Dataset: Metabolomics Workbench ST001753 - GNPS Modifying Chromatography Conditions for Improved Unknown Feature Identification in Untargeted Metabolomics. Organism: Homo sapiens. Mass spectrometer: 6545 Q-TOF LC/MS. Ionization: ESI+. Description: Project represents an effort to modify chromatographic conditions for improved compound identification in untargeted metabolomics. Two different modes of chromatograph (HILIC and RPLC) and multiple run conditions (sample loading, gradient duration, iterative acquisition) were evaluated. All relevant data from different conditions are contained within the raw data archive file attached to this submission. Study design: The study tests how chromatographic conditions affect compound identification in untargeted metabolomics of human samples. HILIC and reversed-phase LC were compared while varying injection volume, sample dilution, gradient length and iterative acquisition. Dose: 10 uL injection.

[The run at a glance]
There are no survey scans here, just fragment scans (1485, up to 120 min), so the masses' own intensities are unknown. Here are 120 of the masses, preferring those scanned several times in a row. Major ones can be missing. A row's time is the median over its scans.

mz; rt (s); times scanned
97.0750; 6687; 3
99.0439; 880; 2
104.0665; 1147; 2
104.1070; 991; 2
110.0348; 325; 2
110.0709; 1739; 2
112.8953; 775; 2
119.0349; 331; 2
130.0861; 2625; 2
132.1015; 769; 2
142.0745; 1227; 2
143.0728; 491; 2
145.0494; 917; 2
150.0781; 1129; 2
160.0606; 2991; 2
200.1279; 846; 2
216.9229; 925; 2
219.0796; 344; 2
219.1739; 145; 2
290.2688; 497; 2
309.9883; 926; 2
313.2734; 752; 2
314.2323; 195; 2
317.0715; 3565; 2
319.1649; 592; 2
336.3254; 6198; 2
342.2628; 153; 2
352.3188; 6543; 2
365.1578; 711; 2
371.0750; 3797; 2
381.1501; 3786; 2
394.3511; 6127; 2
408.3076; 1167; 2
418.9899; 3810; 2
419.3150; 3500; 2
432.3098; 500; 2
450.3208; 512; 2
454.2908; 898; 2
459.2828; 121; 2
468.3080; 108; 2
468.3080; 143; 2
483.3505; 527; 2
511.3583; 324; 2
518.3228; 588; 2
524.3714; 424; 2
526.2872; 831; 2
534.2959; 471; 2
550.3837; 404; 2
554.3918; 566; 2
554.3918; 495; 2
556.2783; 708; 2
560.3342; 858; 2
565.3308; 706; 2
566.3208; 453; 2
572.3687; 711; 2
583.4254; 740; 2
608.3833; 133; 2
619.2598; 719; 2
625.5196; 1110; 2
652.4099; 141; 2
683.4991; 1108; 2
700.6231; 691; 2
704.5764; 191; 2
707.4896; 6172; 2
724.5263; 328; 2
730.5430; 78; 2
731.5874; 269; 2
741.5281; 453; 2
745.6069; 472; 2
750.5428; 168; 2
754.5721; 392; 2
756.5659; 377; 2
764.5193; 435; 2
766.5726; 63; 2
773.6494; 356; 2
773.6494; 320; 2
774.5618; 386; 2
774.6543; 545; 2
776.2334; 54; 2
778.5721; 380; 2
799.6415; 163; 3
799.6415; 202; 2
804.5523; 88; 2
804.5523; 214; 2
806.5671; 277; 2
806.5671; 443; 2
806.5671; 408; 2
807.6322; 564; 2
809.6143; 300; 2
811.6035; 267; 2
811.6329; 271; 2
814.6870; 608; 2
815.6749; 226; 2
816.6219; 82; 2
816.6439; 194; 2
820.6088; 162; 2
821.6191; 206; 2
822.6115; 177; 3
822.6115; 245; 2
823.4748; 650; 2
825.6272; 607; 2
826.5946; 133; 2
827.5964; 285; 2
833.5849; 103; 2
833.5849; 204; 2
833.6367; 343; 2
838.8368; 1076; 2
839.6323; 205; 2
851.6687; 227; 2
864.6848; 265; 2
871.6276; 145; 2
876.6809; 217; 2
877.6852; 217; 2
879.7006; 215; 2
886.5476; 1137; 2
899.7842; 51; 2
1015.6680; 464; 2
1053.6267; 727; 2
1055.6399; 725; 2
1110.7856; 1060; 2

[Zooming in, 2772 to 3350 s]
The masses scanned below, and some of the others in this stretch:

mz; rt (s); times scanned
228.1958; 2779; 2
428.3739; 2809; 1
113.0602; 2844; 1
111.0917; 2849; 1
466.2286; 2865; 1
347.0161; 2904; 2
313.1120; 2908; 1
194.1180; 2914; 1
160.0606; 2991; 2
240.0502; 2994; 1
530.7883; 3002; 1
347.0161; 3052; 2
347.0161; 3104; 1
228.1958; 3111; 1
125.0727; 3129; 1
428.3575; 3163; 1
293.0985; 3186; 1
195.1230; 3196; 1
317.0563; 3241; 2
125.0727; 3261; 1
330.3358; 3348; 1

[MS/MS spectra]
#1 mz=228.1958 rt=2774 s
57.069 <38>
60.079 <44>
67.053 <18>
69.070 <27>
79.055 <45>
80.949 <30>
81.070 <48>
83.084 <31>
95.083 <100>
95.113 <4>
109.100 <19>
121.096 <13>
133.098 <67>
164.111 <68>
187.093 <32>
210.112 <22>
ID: Tentative composition C13H26NO2+. Some main peaks are unassigned, so the spectrum may be mixed.

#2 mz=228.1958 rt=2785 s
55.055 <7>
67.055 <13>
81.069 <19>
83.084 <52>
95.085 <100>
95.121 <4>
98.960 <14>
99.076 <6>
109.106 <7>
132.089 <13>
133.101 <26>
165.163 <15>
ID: Composition C13H26NO2+; not identified further. Confidence 1.00.
Annotated peaks:
165.163: C12H21+ loss of CH5NO2
133.101: C10H13+
95.085: C7H11+
81.069: C6H9+
67.055: C5H7+
55.055: C4H7+

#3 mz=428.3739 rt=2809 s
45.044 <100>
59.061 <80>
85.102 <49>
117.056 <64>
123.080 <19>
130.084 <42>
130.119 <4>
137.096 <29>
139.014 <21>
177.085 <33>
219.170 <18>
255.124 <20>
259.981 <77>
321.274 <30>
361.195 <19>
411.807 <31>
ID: Small ions: 139.014 C5H3N2O3+, 85.102 C6H13+, 59.061 C2H7N2+.

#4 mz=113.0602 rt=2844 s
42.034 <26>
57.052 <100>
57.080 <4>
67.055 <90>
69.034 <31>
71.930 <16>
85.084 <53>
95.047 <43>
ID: Neutral losses: CH2O2 to 67.055. Small ions: 69.034 C4H5O+, 67.055 C5H7+, 42.034 C2H4N+.

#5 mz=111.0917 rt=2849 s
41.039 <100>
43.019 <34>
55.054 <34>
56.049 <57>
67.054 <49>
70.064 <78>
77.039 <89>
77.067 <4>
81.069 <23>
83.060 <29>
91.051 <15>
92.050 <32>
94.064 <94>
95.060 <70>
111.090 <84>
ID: Composition C6H11N2+; not identified further. Confidence 0.92.
Annotated peaks:
111.090: precursor
95.060: C5H7N2+ loss of CH4
83.060: C4H7N2+ loss of C2H4
70.064: C4H8N+ loss of C2H3N
67.054: C5H7+ loss of CH4N2
56.049: C3H6N+ loss of C3H5N
55.054: C4H7+ loss of C2H4N2
41.039: C3H5+ loss of C3H6N2

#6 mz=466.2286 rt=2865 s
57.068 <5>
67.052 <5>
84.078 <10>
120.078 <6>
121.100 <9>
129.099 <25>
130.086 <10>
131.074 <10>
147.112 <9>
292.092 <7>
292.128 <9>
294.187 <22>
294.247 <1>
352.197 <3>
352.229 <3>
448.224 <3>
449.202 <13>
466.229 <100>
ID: Neutral losses: NH3 to 449.202. Small ions: 147.112 C6H15N2O2+, 121.100 C9H13+.

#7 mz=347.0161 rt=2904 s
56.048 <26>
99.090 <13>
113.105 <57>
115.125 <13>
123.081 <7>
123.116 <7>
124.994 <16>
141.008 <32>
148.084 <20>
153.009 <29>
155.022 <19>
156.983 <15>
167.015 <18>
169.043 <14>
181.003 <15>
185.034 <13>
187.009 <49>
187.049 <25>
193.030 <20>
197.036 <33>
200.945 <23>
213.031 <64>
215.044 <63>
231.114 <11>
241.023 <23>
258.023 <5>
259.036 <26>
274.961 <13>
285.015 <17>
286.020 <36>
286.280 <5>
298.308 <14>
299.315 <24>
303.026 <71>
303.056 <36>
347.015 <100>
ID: Neutral losses: CO2 to 303.026. Small ions: 123.116 C9H15+, 123.081 C8H11O+.

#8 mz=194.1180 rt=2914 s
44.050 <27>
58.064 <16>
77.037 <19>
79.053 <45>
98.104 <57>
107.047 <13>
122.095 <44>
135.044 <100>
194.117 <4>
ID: Ion C11H16NO2+, likely [M+H]+ of C11H15NO2; structure open. Confidence 0.85.
Chance of each structure for C11H15NO2 [M+H]+:
N-ethyl-2-hydroxy-N,3-dimethylbenzamide, CCN(C)C(=O)c1cccc(C)c1O (12%)
2-hydroxy-3-methyl-N-propan-2-ylbenzamide, Cc1cccc(C(=O)NC(C)C)c1O (5%)
1,3-Benzodioxolylbutanamine, CCC(N)Cc1ccc2c(c1)OCO2 (4%)
not listed (79%)
Annotated peaks:
194.117: precursor
135.044: C8H7O2+ loss of C3H9N
79.053: C6H7+
44.050: C2H6N+

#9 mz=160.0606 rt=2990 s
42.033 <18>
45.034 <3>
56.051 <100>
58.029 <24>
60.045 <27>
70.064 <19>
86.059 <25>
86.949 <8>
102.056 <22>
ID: Tentative composition C6H10NO4+. This spectrum alone may not be enough to confirm it.

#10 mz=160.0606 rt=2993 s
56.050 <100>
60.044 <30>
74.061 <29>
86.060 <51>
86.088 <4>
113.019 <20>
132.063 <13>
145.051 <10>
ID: Ion C6H10NO4+, likely [M+H]+ of C6H9NO4; structure open. Confidence 0.91. Likely class: Carboxylic acids and derivatives.
Chance of each structure:
2-(2-oxomorpholin-4-yl)acetic acid, O=C(O)CN1CCOC(=O)C1 as [M+H]+ (16%)
N-(2-hydroxyethyl)iminodiacetic acid, O=C(O)CN(CCO)CC(=O)O as [M+H-H2O]+ (16%)
4-(2-hydroxyethyl)morpholine-2,5-dione, O=C1CN(CCO)C(=O)CO1 as [M+H]+ (7%)
not listed (61%)
Annotated peaks:
86.060: C4H8NO+ loss of C2H2O3
60.044: C2H6NO+
56.050: C3H6N+

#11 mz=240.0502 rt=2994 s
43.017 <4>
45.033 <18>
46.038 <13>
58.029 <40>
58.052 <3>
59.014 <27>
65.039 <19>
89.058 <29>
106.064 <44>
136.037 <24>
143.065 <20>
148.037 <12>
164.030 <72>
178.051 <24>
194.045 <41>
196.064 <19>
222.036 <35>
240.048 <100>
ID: Neutral losses: CH2O2 to 194.045. Small ions: 65.039 C5H5+, 58.029 C2H4NO+, 45.033 C2H5O+, 43.017 C2H3O+.

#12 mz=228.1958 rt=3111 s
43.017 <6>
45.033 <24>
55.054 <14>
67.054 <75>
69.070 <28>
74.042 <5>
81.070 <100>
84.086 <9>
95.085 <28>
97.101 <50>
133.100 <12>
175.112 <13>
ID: Composition C13H26NO2+; not identified further. Confidence 1.00.
Annotated peaks:
133.100: C10H13+
97.101: C7H13+
95.085: C7H11+
81.070: C6H9+
69.070: C5H9+
67.054: C5H7+
55.054: C4H7+
45.033: C2H5O+
43.017: C2H3O+

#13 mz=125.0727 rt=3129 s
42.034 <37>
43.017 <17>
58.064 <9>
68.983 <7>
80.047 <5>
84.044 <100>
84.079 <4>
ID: Composition C6H9N2O+; not identified further. Confidence 0.91.
Annotated peaks:
84.044: C4H6NO+ loss of C2H3N
58.064: C3H8N+ loss of C3HNO
43.017: C2H3O+ loss of C4H6N2
42.034: C2H4N+ loss of C4H5NO

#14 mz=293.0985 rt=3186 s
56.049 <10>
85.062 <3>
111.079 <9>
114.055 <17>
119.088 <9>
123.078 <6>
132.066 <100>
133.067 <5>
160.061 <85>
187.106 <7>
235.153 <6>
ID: [M+H]+ of C10H16N2O8; best candidate, uncertain: EDTA, O=C(O)CN(CCN(CC(=O)O)CC(=O)O)CC(=O)O. This ion alone may not settle the call. Confidence 0.62.
Annotated peaks:
160.061: C6H10NO4+
132.066: C5H10NO3+
114.055: C5H8NO2+
56.049: C3H6N+

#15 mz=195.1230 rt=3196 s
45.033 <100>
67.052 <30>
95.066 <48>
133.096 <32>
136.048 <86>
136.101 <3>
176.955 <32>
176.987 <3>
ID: Small ions: 45.033 C2H5O+.

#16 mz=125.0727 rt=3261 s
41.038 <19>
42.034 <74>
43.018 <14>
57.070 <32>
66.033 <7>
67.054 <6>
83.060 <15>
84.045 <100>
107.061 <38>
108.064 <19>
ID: Composition C6H9N2O+; not identified further. Confidence 0.92.
Annotated peaks:
84.045: C4H6NO+ loss of C2H3N
83.060: C4H7N2+ loss of C2H2O
67.054: C5H7+ loss of CH2N2O
66.033: C4H4N+ loss of C2H5NO
57.070: C4H9+ loss of C2N2O
43.018: C2H3O+ loss of C4H6N2
42.034: C2H4N+ loss of C4H5NO
41.038: C3H5+ loss of C3H4N2O

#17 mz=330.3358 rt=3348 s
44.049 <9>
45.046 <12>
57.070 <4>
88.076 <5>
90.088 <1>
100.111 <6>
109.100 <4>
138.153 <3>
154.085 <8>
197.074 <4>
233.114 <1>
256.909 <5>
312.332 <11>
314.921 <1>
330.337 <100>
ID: Small ions: 100.111 C6H14N+, 88.076 C4H10NO+, 57.070 C4H9+, 44.049 C2H6N+.

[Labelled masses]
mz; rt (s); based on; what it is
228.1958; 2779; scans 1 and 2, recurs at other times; tentatively C13H26NO2+ (the spectrum may be mixed) (perhaps background, or a peak's tail)
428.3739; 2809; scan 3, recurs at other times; not assigned (perhaps background, or a peak's tail)
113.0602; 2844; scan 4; not assigned
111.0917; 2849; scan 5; C6H11N2+
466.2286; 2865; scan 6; not assigned
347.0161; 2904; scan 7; not assigned
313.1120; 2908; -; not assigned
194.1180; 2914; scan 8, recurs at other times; probably C11H15NO2 [M+H]+ (perhaps background, or a peak's tail)
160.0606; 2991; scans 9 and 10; probably C6H9NO4 [M+H]+
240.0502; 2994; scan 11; not assigned
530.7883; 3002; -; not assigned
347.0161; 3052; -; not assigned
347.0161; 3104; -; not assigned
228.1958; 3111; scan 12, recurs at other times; C13H26NO2+ (perhaps background, or a peak's tail)
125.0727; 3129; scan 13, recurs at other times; C6H9N2O+ (perhaps background, or a peak's tail)
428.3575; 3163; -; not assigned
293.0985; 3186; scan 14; tentatively EDTA, C10H16N2O8 [M+H]+, usually a lab contaminant
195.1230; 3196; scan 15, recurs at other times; not assigned (perhaps background, or a peak's tail)
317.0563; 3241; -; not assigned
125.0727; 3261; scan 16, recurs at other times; C6H9N2O+ (perhaps background, or a peak's tail)
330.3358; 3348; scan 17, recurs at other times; not assigned (perhaps background, or a peak's tail)